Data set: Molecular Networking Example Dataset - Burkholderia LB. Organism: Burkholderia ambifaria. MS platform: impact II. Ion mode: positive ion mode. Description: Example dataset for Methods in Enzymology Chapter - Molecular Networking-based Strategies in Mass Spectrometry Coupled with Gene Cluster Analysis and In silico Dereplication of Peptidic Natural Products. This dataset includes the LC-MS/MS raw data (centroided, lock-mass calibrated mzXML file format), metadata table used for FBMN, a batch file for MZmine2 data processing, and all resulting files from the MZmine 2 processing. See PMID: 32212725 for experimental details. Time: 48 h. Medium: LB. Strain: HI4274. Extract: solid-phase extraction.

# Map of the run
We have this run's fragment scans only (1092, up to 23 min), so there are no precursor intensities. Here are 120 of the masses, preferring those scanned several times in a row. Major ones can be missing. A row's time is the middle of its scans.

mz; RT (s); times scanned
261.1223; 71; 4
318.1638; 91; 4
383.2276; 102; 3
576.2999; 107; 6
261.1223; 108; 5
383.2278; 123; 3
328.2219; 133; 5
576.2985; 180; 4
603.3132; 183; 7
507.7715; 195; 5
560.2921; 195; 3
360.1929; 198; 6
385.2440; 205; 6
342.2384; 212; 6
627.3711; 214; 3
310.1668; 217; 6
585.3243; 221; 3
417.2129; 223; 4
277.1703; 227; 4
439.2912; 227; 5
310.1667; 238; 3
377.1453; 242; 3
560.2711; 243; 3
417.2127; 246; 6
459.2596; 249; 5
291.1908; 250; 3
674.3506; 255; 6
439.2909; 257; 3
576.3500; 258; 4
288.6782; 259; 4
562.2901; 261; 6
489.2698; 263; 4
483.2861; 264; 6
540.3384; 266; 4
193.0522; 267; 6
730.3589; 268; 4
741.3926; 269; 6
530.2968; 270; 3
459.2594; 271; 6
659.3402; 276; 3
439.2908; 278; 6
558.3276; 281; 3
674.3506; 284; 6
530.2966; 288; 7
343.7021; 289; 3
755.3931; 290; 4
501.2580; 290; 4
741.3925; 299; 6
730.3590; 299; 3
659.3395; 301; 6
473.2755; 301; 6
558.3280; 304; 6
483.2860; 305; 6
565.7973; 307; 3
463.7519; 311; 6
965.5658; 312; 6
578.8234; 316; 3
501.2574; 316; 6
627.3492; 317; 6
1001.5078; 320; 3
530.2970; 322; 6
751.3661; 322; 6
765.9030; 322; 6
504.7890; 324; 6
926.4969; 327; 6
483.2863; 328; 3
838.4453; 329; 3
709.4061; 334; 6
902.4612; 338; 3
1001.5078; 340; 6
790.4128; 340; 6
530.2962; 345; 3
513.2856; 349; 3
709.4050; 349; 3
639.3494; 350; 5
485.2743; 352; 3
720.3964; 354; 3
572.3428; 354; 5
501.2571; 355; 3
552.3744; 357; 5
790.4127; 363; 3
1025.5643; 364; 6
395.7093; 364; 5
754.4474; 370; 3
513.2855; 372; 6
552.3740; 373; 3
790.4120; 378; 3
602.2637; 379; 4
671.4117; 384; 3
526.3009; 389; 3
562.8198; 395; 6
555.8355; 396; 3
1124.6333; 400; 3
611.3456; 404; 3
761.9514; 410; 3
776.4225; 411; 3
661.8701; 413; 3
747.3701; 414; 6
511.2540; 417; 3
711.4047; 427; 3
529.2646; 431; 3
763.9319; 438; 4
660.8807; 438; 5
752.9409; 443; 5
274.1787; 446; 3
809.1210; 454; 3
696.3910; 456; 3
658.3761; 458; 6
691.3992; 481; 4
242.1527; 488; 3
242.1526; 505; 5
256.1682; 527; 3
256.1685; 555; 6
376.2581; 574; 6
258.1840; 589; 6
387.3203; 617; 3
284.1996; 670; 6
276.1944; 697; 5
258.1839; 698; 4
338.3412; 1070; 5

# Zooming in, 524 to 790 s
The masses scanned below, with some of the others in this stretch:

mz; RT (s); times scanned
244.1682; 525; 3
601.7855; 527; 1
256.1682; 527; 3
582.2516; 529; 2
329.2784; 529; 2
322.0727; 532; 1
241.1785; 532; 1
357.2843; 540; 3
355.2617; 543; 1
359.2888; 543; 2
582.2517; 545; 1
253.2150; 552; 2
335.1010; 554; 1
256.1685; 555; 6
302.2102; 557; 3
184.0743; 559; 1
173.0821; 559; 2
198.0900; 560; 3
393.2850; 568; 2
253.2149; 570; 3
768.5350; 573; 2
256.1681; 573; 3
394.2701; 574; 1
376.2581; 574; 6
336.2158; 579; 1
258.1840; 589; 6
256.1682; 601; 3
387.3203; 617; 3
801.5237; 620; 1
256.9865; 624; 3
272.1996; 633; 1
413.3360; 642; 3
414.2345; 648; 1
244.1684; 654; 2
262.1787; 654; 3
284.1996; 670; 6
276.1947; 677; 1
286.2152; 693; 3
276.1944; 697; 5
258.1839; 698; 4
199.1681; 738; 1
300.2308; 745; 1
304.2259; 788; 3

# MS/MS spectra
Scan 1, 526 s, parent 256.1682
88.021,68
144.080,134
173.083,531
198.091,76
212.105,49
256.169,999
The ion is C17H22NO+.
Annotated peaks:
256.169 precursor
212.105 C14H14NO+ (loss of C3H8)
198.091 C13H12NO+ (loss of C4H10)
173.083 C11H11NO+•
144.080 C10H10N+

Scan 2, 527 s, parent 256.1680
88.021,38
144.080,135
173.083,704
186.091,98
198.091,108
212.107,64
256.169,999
The ion is C17H22NO+.
Annotated peaks:
256.169 precursor
212.107 C14H14NO+ (loss of C3H8)
198.091 C13H12NO+ (loss of C4H10)
186.091 C12H12NO+ (loss of C5H10)
173.083 C11H11NO+•
144.080 C10H10N+

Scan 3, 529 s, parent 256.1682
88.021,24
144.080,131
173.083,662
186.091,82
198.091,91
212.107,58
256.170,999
The ion is C17H22NO+.
Annotated peaks:
256.170 precursor
212.107 C14H14NO+ (loss of C3H8)
198.091 C13H12NO+ (loss of C4H10)
186.091 C12H12NO+ (loss of C5H10)
173.083 C11H11NO+•
144.080 C10H10N+

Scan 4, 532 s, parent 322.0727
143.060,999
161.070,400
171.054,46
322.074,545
Likely formula C18H12ClN3O ([M+H]+, ion C18H13ClN3O+).
Annotated peaks:
322.074 precursor
171.054 C10H7N2O+
161.070 C9H9N2O+
143.060 C9H7N2+

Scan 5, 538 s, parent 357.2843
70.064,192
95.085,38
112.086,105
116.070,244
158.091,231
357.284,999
Likely formula C18H36N4O3 ([M+H]+, ion C18H37N4O3+).
Annotated peaks:
357.284 precursor
158.091 C6H12N3O2+
116.070 C5H10NO2+
112.086 C5H10N3+
95.085 C7H11+
70.064 C4H8N+

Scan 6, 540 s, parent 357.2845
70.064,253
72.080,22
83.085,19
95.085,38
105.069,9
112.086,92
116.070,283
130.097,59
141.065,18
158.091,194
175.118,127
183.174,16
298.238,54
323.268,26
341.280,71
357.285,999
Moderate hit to Arg-C12:0, CCCCCCCCCCCC(=O)NC(CCCN=C(N)N)C(=O)O; C18H36N4O3 as [M+H]+. The formula is firmer than the structure. Branching and double-bond position are not determined by this spectrum.
Annotated peaks:
357.285 precursor
298.238 C17H32NO3+ (loss of CH5N3)
183.174 C12H23O+
175.118 C6H15N4O2+
158.091 C6H12N3O2+
141.065 C6H9N2O2+
130.097 C5H12N3O+
116.070 C5H10NO2+
112.086 C5H10N3+
95.085 C7H11+
83.085 C6H11+
72.080 C4H10N+
70.064 C4H8N+

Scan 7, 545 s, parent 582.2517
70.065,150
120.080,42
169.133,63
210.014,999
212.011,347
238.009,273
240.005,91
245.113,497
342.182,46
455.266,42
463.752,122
Low-mass fragments fit 169.133 C9H17N2O+, 70.065 C4H8N+.

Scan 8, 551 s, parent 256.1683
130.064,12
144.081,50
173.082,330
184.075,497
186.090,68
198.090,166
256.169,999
Tentative: 2-(2-Heptenyl)-3-methyl-4-quinolinol (C17H21NO, [M+H]+), CCCCC=CCc1[nH]c2ccccc2c(=O)c1C, or a close isomer.
Annotated peaks:
256.169 precursor
198.090 C13H12NO+ (loss of C4H10)
186.090 C12H12NO+ (loss of C5H10)
184.075 C12H10NO+ (loss of C5H12)
173.082 C11H11NO+•
144.081 C10H10N+
130.064 C9H8N+

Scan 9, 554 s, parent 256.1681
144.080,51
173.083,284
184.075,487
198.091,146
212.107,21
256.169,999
The ion is best explained as C17H22NO+.
Annotated peaks:
256.169 precursor
212.107 C14H14NO+ (loss of C3H8)
198.091 C13H12NO+ (loss of C4H10)
184.075 C12H10NO+ (loss of C5H12)
173.083 C11H11NO+•
144.080 C10H10N+

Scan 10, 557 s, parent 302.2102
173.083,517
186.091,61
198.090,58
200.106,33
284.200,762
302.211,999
Likely formula C19H27NO2 ([M+H]+, ion C19H28NO2+). Likely class: Quinolines and derivatives.
Annotated peaks:
302.211 precursor
284.200 C19H26NO+ (loss of H2O)
200.106 C13H14NO+
186.091 C12H12NO+
173.083 C11H11NO+•

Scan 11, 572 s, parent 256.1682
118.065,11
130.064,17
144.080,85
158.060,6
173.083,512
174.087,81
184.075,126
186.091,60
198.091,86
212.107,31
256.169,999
Neutral formula C17H21NO ([M+H]+); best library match 2-(2-Heptenyl)-3-methyl-4-quinolinol, SMILES CCCCC=CCc1[nH]c2ccccc2c(=O)c1C.
Annotated peaks:
256.169 precursor
212.107 C14H14NO+ (loss of C3H8)
198.091 C13H12NO+ (piece *C=CCc1[nH]c2ccccc2c(=O)c1C)
186.091 C12H12NO+ (loss of C5H10)
184.075 C12H10NO+ (loss of C5H12)
173.083 C11H11NO+•
158.060 C10H8NO+ (piece *c1[nH]c2ccccc2c(=O)c1C)
144.080 C10H10N+
130.064 C9H8N+
118.065 C8H8N+

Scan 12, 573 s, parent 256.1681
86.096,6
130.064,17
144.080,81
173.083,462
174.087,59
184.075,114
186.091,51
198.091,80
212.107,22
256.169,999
[M+H]+ of 2-(2-Heptenyl)-3-methyl-4-quinolinol (C17H21NO); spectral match. CCCCC=CCc1[nH]c2ccccc2c(=O)c1C.
Annotated peaks:
256.169 precursor
212.107 C14H14NO+ (loss of C3H8)
198.091 C13H12NO+ (piece *C=CCc1[nH]c2ccccc2c(=O)c1C)
186.091 C12H12NO+ (loss of C5H10)
184.075 C12H10NO+ (loss of C5H12)
173.083 C11H11NO+•
144.080 C10H10N+
130.064 C9H8N+

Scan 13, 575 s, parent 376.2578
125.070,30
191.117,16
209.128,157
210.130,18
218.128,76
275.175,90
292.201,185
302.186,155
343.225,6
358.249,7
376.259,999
The ion is C21H34N3O3+.
Annotated peaks:
376.259 precursor
302.186 C17H24N3O2+ (loss of C4H10O)
292.201 C16H26N3O2+ (loss of C5H8O)
275.175 C16H23N2O2+
218.128 C12H16N3O+
209.128 C11H17N2O2+
191.117 C11H15N2O+
125.070 C6H9N2O+

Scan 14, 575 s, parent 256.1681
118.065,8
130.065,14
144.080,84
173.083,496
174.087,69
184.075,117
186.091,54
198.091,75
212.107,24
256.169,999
Level 2: 2-(2-Heptenyl)-3-methyl-4-quinolinol | C17H21NO | [M+H]+ | CCCCC=CCc1[nH]c2ccccc2c(=O)c1C.
Annotated peaks:
256.169 precursor
212.107 C14H14NO+ (loss of C3H8)
198.091 C13H12NO+ (piece *C=CCc1[nH]c2ccccc2c(=O)c1C)
186.091 C12H12NO+ (loss of C5H10)
184.075 C12H10NO+ (loss of C5H12)
173.083 C11H11NO+•
144.080 C10H10N+
130.065 C9H8N+
118.065 C8H8N+

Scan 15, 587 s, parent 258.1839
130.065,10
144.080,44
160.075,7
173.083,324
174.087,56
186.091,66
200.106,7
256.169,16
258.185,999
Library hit: HMHQ; C17H23NO; [M+H]+; CCCCCCCc1[nH]c2ccccc2c(=O)c1C.
Annotated peaks:
258.185 precursor
200.106 C13H14NO+ (piece *CCCc1[nH]c2ccccc2c(=O)c1C)
186.091 C12H12NO+ (piece *CCc1[nH]c2ccccc2c(=O)c1C)
173.083 C11H11NO+•
160.075 C10H10NO+ (piece *c1[nH]c2ccccc2c(=O)c1C)
144.080 C10H10N+
130.065 C9H8N+

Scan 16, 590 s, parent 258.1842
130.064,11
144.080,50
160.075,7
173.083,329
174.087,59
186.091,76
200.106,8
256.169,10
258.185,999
C17H23NO, seen as [M+H]+. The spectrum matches HMHQ, c1ccc2[nH]c(CCCCCCC)c(C)c(=O)c2c1 (MSI level 2).
Annotated peaks:
258.185 precursor
200.106 C13H14NO+ (piece *CCCc1[nH]c2ccccc2c(=O)c1C)
186.091 C12H12NO+ (piece *CCc1[nH]c2ccccc2c(=O)c1C)
173.083 C11H11NO+•
160.075 C10H10NO+ (piece *c1[nH]c2ccccc2c(=O)c1C)
144.080 C10H10N+
130.064 C9H8N+

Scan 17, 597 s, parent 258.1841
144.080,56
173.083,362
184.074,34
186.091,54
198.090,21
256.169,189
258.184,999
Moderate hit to HMHQ, CCCCCCCc1[nH]c2ccccc2c(=O)c1C; C17H23NO as [M+H]+. The formula is firmer than the structure.
Annotated peaks:
258.184 precursor
186.091 C12H12NO+ (loss of C5H12)
173.083 C11H11NO+•
144.080 C10H10N+

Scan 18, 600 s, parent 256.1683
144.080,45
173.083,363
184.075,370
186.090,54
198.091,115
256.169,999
Formula C17H21NO, ion [M+H]+. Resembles 2-(2-Heptenyl)-3-methyl-4-quinolinol (CCCCC=CCc1[nH]c2ccccc2c(=O)c1C) but not peak for peak; possibly an isomer.
Annotated peaks:
256.169 precursor
198.091 C13H12NO+ (loss of C4H10)
186.090 C12H12NO+ (loss of C5H10)
184.075 C12H10NO+ (loss of C5H12)
173.083 C11H11NO+•
144.080 C10H10N+

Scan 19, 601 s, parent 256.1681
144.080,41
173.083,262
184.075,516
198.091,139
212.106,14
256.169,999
The ion is best explained as C17H22NO+.
Annotated peaks:
256.169 precursor
198.091 C13H12NO+ (loss of C4H10)
184.075 C12H10NO+ (loss of C5H12)
173.083 C11H11NO+•
144.080 C10H10N+

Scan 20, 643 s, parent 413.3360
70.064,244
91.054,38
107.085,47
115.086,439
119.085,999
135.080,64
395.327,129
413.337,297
Likely formula C23H44N2O4 ([M+H]+, ion C23H45N2O4+).
Annotated peaks:
413.337 precursor
395.327 C23H43N2O3+ (loss of H2O)
135.080 C9H11O+
119.085 C9H11+
115.086 C5H11N2O+
107.085 C8H11+
70.064 C4H8N+

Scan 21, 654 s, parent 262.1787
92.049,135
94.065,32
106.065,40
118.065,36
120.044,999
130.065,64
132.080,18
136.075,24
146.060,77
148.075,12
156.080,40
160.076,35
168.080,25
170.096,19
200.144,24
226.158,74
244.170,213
The ion is C16H24NO2+.
Annotated peaks:
244.170 C16H22NO+ (loss of H2O)
226.158 C16H20N+ (loss of 2 H2O)
146.060 C9H8NO+
130.065 C9H8N+
120.044 C7H6NO+
106.065 C7H8N+
92.049 C6H6N+

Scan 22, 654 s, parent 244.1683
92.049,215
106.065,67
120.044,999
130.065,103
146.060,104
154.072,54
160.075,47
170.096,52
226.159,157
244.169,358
The ion is C16H22NO+.
Annotated peaks:
244.169 precursor
226.159 C16H20N+ (loss of H2O)
170.096 C12H12N+ (loss of C4H10O)
160.075 C10H10NO+ (loss of C6H12)
146.060 C9H8NO+ (loss of C7H14)
130.065 C9H8N+
120.044 C7H6NO+
106.065 C7H8N+
92.049 C6H6N+

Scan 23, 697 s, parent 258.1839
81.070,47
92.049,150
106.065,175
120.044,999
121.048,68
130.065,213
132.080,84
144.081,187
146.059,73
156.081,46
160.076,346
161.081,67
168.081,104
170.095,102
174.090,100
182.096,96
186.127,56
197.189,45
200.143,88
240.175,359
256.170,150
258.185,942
The ion is C17H24NO+.
Annotated peaks:
258.185 precursor
240.175 C17H22N+ (loss of H2O)
200.143 C14H18N+ (loss of C3H6O)
186.127 C13H16N+ (loss of C4H8O)
174.090 C11H12NO+ (loss of C6H12)
170.095 C12H12N+ (loss of C5H12O)
160.076 C10H10NO+ (loss of C7H14)
156.081 C11H10N+
146.059 C9H8NO+
144.081 C10H10N+
132.080 C9H10N+
130.065 C9H8N+
120.044 C7H6NO+
106.065 C7H8N+
92.049 C6H6N+
81.070 C6H9+

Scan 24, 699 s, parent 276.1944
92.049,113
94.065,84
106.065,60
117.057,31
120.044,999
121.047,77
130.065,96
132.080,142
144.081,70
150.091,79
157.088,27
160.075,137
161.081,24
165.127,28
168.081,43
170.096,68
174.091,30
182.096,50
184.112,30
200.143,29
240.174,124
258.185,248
Likely formula C17H25NO2 ([M+H]+, ion C17H26NO2+).
Annotated peaks:
258.185 C17H24NO+ (loss of H2O)
240.174 C17H22N+ (loss of 2 H2O)
160.075 C10H10NO+
150.091 C9H12NO+
144.081 C10H10N+
132.080 C9H10N+
130.065 C9H8N+
120.044 C7H6NO+
106.065 C7H8N+
94.065 C6H8N+
92.049 C6H6N+

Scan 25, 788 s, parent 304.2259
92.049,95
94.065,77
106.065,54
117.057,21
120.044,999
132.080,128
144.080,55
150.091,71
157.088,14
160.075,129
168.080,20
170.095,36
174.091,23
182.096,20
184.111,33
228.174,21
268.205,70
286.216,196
The ion is C19H30NO2+.
Annotated peaks:
286.216 C19H28NO+ (loss of H2O)
268.205 C19H26N+ (loss of 2 H2O)
160.075 C10H10NO+
150.091 C9H12NO+
144.080 C10H10N+
132.080 C9H10N+
120.044 C7H6NO+
106.065 C7H8N+
94.065 C6H8N+
92.049 C6H6N+

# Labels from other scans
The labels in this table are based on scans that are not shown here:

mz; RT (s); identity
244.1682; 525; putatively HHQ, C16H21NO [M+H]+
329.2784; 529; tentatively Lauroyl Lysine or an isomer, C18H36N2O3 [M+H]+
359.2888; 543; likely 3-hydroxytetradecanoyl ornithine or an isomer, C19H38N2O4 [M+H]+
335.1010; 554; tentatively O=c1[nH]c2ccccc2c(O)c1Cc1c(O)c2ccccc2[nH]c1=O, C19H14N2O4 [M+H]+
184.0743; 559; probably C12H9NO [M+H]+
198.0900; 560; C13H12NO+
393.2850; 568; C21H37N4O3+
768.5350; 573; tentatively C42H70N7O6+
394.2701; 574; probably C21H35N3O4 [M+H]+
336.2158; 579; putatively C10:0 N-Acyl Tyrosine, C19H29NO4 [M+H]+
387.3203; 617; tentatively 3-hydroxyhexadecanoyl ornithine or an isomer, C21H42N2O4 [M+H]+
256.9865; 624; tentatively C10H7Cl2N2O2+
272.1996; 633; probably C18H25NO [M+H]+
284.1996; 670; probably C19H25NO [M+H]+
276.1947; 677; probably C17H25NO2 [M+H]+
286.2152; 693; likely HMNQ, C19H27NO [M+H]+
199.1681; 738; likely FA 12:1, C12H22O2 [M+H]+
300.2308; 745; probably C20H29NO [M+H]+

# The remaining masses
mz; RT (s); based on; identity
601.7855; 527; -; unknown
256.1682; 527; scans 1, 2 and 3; C17H22NO+
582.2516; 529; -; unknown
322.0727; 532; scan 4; probably C18H12ClN3O [M+H]+
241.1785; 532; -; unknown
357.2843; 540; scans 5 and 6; tentatively Arg-C12:0 or an isomer, C18H36N4O3 [M+H]+
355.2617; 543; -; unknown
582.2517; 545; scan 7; unknown
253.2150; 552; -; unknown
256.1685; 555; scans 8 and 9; tentatively 2-(2-Heptenyl)-3-methyl-4-quinolinol or an isomer, C17H21NO [M+H]+
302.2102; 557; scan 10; probably C19H27NO2 [M+H]+
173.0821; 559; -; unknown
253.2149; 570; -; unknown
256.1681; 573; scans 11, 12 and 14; putatively 2-(2-Heptenyl)-3-methyl-4-quinolinol, C17H21NO [M+H]+
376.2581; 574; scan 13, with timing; probably [M+H-H2O]+ of the molecule that gives 394.2701 (C21H35N3O4)
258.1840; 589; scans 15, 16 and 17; putatively HMHQ, C17H23NO [M+H]+
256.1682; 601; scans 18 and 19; tentatively 2-(2-Heptenyl)-3-methyl-4-quinolinol or an isomer, C17H21NO [M+H]+
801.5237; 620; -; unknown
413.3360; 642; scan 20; probably C23H44N2O4 [M+H]+
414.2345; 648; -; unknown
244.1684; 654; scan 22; C16H22NO+
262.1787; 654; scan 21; C16H24NO2+
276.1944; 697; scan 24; probably C17H25NO2 [M+H]+
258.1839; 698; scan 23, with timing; probably [M+H-H2O]+ of the molecule that gives 276.1944 (C17H25NO2)
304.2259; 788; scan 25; C19H30NO2+

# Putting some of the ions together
- At 574 s, 2 masses probably come from one molecule, C21H35N3O4: 394.2701 [M+H]+ and 376.2581 [M+H-H2O]+.
- At 697 s, 2 masses probably come from one molecule, C17H25NO2: 276.1944 [M+H]+ and 258.1839 [M+H-H2O]+.